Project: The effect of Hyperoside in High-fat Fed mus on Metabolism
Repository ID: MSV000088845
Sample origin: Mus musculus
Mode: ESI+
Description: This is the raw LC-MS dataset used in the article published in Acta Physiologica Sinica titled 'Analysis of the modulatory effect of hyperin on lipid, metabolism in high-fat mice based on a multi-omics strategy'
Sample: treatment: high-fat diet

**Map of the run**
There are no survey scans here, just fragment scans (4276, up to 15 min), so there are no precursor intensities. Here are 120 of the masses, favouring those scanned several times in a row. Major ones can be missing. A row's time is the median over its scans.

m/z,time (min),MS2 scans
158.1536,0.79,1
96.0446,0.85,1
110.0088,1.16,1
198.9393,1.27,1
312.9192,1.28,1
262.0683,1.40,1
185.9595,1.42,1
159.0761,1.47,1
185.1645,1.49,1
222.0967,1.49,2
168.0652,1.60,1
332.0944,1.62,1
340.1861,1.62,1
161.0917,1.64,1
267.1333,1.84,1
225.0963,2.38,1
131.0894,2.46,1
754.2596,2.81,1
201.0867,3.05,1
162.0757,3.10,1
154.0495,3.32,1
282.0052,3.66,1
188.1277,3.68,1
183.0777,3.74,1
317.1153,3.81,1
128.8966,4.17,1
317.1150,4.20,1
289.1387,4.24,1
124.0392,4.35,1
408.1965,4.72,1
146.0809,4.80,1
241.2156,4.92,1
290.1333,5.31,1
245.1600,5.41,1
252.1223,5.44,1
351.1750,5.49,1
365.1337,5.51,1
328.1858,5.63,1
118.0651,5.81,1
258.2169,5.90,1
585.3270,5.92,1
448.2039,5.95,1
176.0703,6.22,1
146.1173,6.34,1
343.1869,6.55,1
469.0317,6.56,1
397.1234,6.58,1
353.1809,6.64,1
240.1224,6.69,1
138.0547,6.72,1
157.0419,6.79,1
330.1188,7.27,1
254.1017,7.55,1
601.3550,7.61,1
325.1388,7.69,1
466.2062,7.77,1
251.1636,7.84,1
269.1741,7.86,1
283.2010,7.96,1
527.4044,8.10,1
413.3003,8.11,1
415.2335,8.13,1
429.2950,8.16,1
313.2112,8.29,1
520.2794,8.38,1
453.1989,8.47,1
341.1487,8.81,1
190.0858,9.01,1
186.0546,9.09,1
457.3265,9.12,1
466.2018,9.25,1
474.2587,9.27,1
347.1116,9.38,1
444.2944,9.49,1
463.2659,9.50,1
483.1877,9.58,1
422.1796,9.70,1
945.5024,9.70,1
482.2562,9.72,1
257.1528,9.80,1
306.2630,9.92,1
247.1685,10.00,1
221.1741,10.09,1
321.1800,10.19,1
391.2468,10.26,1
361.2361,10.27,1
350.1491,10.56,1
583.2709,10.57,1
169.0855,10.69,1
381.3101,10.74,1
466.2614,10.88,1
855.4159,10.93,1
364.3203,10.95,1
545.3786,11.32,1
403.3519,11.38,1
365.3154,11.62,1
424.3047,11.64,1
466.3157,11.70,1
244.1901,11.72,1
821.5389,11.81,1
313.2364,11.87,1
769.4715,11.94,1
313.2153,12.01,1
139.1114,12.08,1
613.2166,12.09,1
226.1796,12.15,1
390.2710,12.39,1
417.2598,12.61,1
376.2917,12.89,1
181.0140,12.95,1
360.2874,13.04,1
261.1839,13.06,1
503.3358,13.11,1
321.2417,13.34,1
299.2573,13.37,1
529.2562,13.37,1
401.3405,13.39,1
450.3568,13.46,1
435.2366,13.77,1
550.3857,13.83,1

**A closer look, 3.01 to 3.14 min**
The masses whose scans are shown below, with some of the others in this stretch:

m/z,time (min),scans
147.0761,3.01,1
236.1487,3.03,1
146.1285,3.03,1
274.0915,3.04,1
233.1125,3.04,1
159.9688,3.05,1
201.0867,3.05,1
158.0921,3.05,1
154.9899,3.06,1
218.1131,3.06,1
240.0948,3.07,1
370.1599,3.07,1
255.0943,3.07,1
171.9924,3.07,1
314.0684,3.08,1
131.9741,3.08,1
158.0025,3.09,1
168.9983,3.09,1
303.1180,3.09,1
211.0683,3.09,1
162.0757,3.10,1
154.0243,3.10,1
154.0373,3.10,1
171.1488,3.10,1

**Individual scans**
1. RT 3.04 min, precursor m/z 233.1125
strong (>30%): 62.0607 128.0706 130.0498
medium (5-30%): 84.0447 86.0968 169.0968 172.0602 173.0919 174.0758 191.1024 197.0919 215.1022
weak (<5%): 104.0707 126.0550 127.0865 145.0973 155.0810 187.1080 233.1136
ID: Ion C9H17N2O5+, likely [M+H]+ of C9H16N2O5; structure open. Estimated probability 0.97. Likely class: Carboxylic acids and derivatives.
Peaks: 233.1136 = C9H17N2O5+ (precursor) | 215.1022 = C9H15N2O4+ | 197.0919 = C9H13N2O3+ | 191.1024 = C7H15N2O4+ | 174.0758 = C7H12NO4+ | 173.0919 = C7H13N2O3+ | 172.0602 = C7H10NO4+ | 169.0968 = C8H13N2O2+ | 130.0498 = C5H8NO3+ | 128.0706 = C6H10NO2+ | 127.0865 = C6H11N2O+ | 86.0968 = C5H12N+ | 84.0447 = C4H6NO+ | 62.0607 = C2H8NO+
Structure candidates for C9H16N2O5 [M+H]+, most likely first: 0.19 2-acetamido-5-(2-hydroxyethylamino)-5-oxopentanoic acid, CC(=O)NC(CCC(=O)NCCO)C(=O)O (in silico) | 0.81 other

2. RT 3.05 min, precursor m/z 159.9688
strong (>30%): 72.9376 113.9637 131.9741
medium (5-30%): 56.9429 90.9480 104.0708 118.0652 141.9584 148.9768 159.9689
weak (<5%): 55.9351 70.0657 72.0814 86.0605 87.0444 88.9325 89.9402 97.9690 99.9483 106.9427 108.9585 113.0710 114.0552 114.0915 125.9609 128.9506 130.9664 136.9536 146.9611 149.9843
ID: Reads as inorganic or metal-containing ion. Estimated probability 0.80.

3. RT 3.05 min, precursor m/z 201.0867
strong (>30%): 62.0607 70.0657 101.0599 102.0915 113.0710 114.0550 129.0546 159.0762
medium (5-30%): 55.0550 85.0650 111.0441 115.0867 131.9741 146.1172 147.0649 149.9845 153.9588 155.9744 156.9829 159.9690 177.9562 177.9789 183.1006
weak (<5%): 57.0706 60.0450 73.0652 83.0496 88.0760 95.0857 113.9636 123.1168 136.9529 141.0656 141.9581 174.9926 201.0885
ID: Ion formula probably C8H13N2O4+. Estimated probability 0.71.
Peaks: 201.0885 = C8H13N2O4+ (precursor) | 159.0762 = C6H11N2O3+ | 147.0649 = C6H11O4+ | 129.0546 = C6H9O3+ | 115.0867 = C5H11N2O+ | 114.0550 = C5H8NO2+ | 113.0710 = C5H9N2O+ | 111.0441 = C6H7O2+ | 102.0915 = C5H12NO+ | 101.0599 = C5H9O2+ | 85.0650 = C5H9O+ | 83.0496 = C5H7O+ | 70.0657 = C4H8N+ | 62.0607 = C2H8NO+ | 60.0450 = C2H6NO+ | 55.0550 = C4H7+

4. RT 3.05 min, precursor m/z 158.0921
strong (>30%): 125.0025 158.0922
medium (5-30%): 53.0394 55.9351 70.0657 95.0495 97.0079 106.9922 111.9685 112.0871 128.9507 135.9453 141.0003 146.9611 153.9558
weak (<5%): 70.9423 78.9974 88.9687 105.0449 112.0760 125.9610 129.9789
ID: Ion formula probably C6H12N3O2+. This spectrum alone may not be enough to confirm it. Some main peaks are unassigned, so the spectrum may be mixed.

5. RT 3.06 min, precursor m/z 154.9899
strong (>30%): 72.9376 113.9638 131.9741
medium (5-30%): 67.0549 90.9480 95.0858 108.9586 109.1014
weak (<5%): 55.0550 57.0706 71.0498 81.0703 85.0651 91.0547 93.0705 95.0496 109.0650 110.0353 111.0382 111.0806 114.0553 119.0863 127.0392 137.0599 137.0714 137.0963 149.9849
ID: Reads as inorganic or metal-containing ion. Estimated probability 0.80.

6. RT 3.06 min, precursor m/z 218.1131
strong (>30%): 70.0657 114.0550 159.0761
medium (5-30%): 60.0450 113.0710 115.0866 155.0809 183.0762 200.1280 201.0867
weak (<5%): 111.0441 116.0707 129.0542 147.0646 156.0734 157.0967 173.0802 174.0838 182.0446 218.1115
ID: C8H15N3O4, seen as [M+H]+. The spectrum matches Acetylcitrulline, CC(=O)NC(CCCNC(N)=O)C(=O)O (MSI level 2).
Peaks: 218.1115 = C8H16N3O4+ (precursor) | 201.0867 = C8H13N2O4+ | 183.0762 = C8H11N2O3+ | 159.0761 = C6H11N2O3+ (piece *C(CCCNC(N)=O)C(=O)O) | 157.0967 = C7H13N2O2+ | 155.0809 = C7H11N2O2+ | 115.0866 = C5H11N2O+ | 114.0550 = C5H8NO2+ | 113.0710 = C5H9N2O+ | 70.0657 = C4H8N+ | 60.0450 = C2H6NO+

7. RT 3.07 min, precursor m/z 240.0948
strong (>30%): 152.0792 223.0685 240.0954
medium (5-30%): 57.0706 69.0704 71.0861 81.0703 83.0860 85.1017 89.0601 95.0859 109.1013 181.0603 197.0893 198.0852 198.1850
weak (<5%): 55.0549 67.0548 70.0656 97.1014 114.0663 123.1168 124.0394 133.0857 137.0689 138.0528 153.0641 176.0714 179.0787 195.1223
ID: Comes out with scan 6, and together they fit one molecule, C8H15N3O4, as [M+H]+ there and [M+Na]+ here. Likely Acetylcitrulline, CC(=O)NC(CCCNC(N)=O)C(=O)O (C8H15N3O4, [M+Na]+). Estimated probability 0.88. Likely class: Carboxylic acids and derivatives. Another ion of the same compound would help confirm this.
Peaks: 240.0954 = C8H15N3NaO4+ (precursor) | 223.0685 = C8H12N2NaO4+ | 198.0852 = C6H13N3NaO3+ | 197.0893 = C7H14N2NaO3+ | 181.0603 = C8H9N2O3+ | 152.0792 = C5H11N3NaO+ | 95.0859 = C7H11+ | 89.0601 = C4H9O2+ | 85.1017 = C6H13+ | 83.0860 = C6H11+ | 81.0703 = C6H9+ | 71.0861 = C5H11+ | 69.0704 = C5H9+ | 57.0706 = C4H9+

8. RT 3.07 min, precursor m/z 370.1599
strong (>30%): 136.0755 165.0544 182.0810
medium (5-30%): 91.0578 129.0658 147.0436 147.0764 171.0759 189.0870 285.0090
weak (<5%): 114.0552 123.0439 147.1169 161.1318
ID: Ion C16H24N3O7+, likely [M+H]+ of C16H23N3O7; structure open. Estimated probability 0.81.
Peaks: 189.0870 = C7H13N2O4+ | 182.0810 = C9H12NO3+ | 171.0759 = C7H11N2O3+ | 165.0544 = C9H9O3+ | 147.0764 = C5H11N2O3+ | 147.0436 = C9H7O2+ | 136.0755 = C8H10NO+ | 129.0658 = C5H9N2O2+
Structure candidates, most likely first: 0.06 Thr-Ser-Tyr, CC(O)C(N)C(=O)NC(CO)C(=O)NC(Cc1ccc(O)cc1)C(=O)O as [M+H]+ | 0.06 Ser-Thr-Tyr, CC(O)C(NC(=O)C(N)CO)C(=O)NC(Cc1ccc(O)cc1)C(=O)O as [M+H]+ | 0.03 CC(=O)NC(CCC(=O)NC(Cc1ccc(O)cc1)C(=O)O)C(=O)O as [M+NH4]+ (in silico) | 0.85 other

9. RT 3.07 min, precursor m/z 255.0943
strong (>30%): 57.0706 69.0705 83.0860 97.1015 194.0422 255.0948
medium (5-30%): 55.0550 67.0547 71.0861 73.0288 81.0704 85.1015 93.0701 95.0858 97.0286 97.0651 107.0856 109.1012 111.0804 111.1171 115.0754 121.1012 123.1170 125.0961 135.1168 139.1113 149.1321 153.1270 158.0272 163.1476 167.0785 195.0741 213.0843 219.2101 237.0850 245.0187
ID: Comes out with scan 1, and the two masses fit one molecule, C9H16N2O5, as [M+H]+ there and [M+Na]+ here. So this ion is probably C9H16N2NaO5+.
Peaks: 255.0948 = C9H16N2NaO5+ (precursor) | 237.0850 = C9H14N2NaO4+ | 213.0843 = C7H14N2NaO4+ | 195.0741 = C7H12N2NaO3+ | 194.0422 = C7H9NNaO4+ | 167.0785 = C6H12N2NaO2+ | 139.1113 = C9H15O+ | 125.0961 = C8H13O+ | 123.1170 = C9H15+ | 121.1012 = C9H13+ | 115.0754 = C6H11O2+ | 111.1171 = C8H15+ | 111.0804 = C7H11O+ | 109.1012 = C8H13+ | 107.0856 = C8H11+ | 97.1015 = C7H13+ | 97.0651 = C6H9O+ | 97.0286 = C5H5O2+ | 95.0858 = C7H11+ | 93.0701 = C7H9+ | 85.1015 = C6H13+ | 83.0860 = C6H11+ | 81.0704 = C6H9+ | 73.0288 = C3H5O2+ | 71.0861 = C5H11+ | 69.0705 = C5H9+ | 67.0547 = C5H7+ | 57.0706 = C4H9+ | 55.0550 = C4H7+

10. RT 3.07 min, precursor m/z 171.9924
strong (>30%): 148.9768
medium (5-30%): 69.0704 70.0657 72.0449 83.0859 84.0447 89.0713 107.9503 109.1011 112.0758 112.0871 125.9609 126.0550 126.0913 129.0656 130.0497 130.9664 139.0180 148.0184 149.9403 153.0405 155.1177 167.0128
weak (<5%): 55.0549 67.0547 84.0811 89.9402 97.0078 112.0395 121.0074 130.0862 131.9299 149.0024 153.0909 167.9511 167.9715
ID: No confident match or formula.

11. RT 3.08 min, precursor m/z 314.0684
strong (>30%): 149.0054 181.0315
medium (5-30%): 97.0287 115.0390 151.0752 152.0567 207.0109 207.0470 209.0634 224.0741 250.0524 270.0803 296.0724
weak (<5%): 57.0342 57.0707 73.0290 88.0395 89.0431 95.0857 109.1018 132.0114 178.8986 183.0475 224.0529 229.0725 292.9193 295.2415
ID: Ion formula probably C13H16NO6S+. Estimated probability 0.70.
Peaks: 270.0803 = C12H16NO4S+ | 250.0524 = C12H12NO3S+ | 224.0741 = C11H14NO2S+ | 209.0634 = C11H13O2S+ | 207.0470 = C11H11O2S+ | 207.0109 = C10H7O3S+ | 181.0315 = C9H9O2S+ | 151.0752 = C9H11O2+ | 149.0054 = C8H5OS+ | 115.0390 = C5H7O3+ | 97.0287 = C5H5O2+

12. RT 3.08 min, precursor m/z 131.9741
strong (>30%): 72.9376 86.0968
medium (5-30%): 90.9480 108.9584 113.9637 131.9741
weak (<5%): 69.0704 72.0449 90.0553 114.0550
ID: Reads as iron adduct ion (FeC2H6NO2+). Estimated probability 0.97.

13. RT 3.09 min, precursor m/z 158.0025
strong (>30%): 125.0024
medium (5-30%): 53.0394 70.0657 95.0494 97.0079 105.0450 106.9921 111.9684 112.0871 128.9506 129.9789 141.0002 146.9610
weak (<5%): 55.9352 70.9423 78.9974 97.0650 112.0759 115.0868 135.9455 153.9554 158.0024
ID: No annotation.

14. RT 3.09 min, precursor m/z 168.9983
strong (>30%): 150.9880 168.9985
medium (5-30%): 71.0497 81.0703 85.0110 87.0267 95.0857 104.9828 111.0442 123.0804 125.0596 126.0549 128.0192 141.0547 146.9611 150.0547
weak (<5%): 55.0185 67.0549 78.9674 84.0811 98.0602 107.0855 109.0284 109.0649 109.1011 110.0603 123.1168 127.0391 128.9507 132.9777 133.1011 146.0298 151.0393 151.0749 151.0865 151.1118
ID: Ion C4H9O3S2+, likely [M+H]+ of C4H8O3S2; structure open. Estimated probability 0.78.
Peaks: 168.9985 = C4H9O3S2+ (precursor) | 150.9880 = C4H7O2S2+ | 132.9777 = C4H5OS2+ | 104.9828 = C3H5S2+ | 87.0267 = C4H7S+ | 85.0110 = C4H5S+ | 78.9674 = CH3S2+ | 71.0497 = C4H7O+ | 55.0185 = C3H3O+
Structure candidates for C4H8O3S2 [M+H]+, most likely first: 0.10 O=S1(=O)CCC(O)CS1 (in silico) | 0.06 2,2-dioxodithian-4-ol, O=S1(=O)CC(O)CCS1 | 0.03 1,1-dioxo-4-sulfanylthiolan-3-ol, O=S1(=O)CC(O)C(S)C1 | 0.81 other

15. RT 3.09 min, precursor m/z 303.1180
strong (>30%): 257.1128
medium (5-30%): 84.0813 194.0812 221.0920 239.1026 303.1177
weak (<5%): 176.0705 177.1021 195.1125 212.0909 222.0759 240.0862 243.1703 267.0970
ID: Ion C12H19N2O7+, likely [M+H]+ of C12H18N2O7; structure open. Estimated probability 0.86.
Peaks: 303.1177 = C12H19N2O7+ (precursor) | 257.1128 = C11H17N2O5+ | 239.1026 = C11H15N2O4+ | 221.0920 = C11H13N2O3+ | 195.1125 = C10H15N2O2+ | 194.0812 = C10H12NO3+ | 84.0813 = C5H10N+
Structure candidates for C12H18N2O7 [M+H]+, most likely first: 0.07 NC(CCCCN1C(=O)CC(O)(CC(=O)O)C1=O)C(=O)O | 0.04 6-amino-4-(2-amino-2-carboxyethyl)-5-oxonon-3-enedioic acid, NC(CC(=CCC(=O)O)C(=O)C(N)CCC(=O)O)C(=O)O | 0.04 NC(CCCCNC(=O)CC(=CC(=O)O)C(=O)O)C(=O)O (in silico) | 0.03 NC(CCCCNC(=O)C(=CC(=O)O)CC(=O)O)C(=O)O (in silico) | 0.82 other

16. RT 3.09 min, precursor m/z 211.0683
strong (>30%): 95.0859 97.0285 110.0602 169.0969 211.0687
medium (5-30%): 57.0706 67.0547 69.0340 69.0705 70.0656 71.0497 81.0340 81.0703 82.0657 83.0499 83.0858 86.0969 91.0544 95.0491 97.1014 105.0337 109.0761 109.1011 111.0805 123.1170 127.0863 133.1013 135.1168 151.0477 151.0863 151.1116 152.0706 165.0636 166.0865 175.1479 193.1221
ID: Neutral losses: CH2O2 to 165.0636, C2H4O2 to 151.0477. Low-mass fragments fit 166.0865 C9H12NO2+, 127.0863 C6H11N2O+, 110.0602 C6H8NO+, 109.0761 C6H9N2+, 97.0285 C5H5O2+, 86.0969 C5H12N+, 70.0656 C4H8N+. Possible markers: 86.0969 (leucine or isoleucine immonium), 70.0656 (proline immonium).

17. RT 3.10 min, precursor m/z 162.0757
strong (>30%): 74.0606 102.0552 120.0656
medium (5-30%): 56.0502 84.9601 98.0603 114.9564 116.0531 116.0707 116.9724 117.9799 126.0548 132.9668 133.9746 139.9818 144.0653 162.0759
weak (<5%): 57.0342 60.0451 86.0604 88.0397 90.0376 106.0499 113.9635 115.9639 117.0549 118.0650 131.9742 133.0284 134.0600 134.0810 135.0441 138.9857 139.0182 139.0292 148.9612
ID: Ion C6H12NO4+, likely [M+H]+ of C6H11NO4; structure open. Estimated probability 0.95. Likely class: Carboxylic acids and derivatives.
Peaks: 162.0759 = C6H12NO4+ (precursor) | 144.0653 = C6H10NO3+ | 134.0810 = C5H12NO3+ | 126.0548 = C6H8NO2+ | 120.0656 = C4H10NO3+ | 116.0707 = C5H10NO2+ | 106.0499 = C3H8NO3+ | 102.0552 = C4H8NO2+ | 98.0603 = C5H8NO+ | 74.0606 = C3H8NO+ | 56.0502 = C3H6N+

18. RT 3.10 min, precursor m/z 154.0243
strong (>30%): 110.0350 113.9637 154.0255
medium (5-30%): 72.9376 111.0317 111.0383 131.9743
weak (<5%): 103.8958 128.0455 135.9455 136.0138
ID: [M+H]+ of C5H3N3O3; best candidate, uncertain: 1,4-dihydroimidazo[4,5-d][1,3]oxazine-5,7-dione, O=c1[nH]c2nc[nH]c2c(=O)o1. Estimated probability 0.67.
Peaks: 154.0255 = C5H4N3O3+ (precursor) | 110.0350 = C4H4N3O+
Structure candidates for C5H3N3O3 [M+H]+, most likely first: 0.67 1,4-dihydroimidazo[4,5-d][1,3]oxazine-5,7-dione, O=c1[nH]c2nc[nH]c2c(=O)o1 | 0.04 4H-[1,3]oxazolo[5,4-d]pyrimidine-5,7-dione, O=c1[nH]c(=O)c2ncoc2[nH]1 | 0.29 other

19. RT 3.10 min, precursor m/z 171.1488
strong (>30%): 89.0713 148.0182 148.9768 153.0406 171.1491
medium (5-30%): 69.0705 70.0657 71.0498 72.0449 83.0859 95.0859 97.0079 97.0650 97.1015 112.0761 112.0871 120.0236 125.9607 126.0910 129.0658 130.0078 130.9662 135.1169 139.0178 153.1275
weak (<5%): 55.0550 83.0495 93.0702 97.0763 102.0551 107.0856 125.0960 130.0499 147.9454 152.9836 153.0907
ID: Ion formula probably C9H19N2O+.

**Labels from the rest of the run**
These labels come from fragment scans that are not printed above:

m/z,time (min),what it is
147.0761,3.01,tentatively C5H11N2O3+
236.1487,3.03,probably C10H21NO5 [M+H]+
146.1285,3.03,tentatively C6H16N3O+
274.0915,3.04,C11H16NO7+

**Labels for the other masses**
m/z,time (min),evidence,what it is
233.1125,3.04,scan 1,probably C9H16N2O5 [M+H]+
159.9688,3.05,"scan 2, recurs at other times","probably an inorganic or metal-containing ion (perhaps background, or a peak's tail)"
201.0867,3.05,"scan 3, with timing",probably [M+H-NH3]+ of the molecule that gives 218.1131 (putatively Acetylcitrulline)
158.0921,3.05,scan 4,tentatively C6H12N3O2+ (the spectrum may be mixed)
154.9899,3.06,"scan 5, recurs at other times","probably an inorganic or metal-containing ion (perhaps background, or a peak's tail)"
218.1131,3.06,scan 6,"putatively Acetylcitrulline, C8H15N3O4 [M+H]+"
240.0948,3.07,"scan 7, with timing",probably [M+Na]+ of the molecule that gives 218.1131 (putatively Acetylcitrulline)
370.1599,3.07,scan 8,probably C16H23N3O7 [M+H]+
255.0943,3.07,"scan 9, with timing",probably [M+Na]+ of the molecule that gives 233.1125 (C9H16N2O5)
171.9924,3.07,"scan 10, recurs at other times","unassigned (perhaps background, or a peak's tail)"
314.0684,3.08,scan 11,tentatively C13H16NO6S+
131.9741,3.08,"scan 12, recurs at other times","probably an iron adduct ion (perhaps background, or a peak's tail)"
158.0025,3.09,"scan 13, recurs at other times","unassigned (perhaps background, or a peak's tail)"
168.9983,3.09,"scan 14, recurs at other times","probably C4H8O3S2 [M+H]+ (perhaps background, or a peak's tail)"
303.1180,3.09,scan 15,probably C12H18N2O7 [M+H]+
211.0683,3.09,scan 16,unassigned
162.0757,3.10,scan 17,probably C6H11NO4 [M+H]+
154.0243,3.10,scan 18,"tentatively 1,4-dihydroimidazo[4,5-d][1,3]oxazine-5,7-dione, C5H3N3O3 [M+H]+"
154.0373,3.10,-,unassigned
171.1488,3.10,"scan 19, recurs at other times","tentatively C9H19N2O+ (perhaps background, or a peak's tail)"

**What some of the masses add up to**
- At 3.04 min, 2 masses probably come from one molecule, C9H16N2O5: 233.1125 [M+H]+ and 255.0943 [M+Na]+.
- At 3.06 min, 3 masses probably come from one molecule, putatively Acetylcitrulline (C8H15N3O4): 218.1131 [M+H]+, 240.0948 [M+Na]+ and 201.0867 [M+H-NH3]+.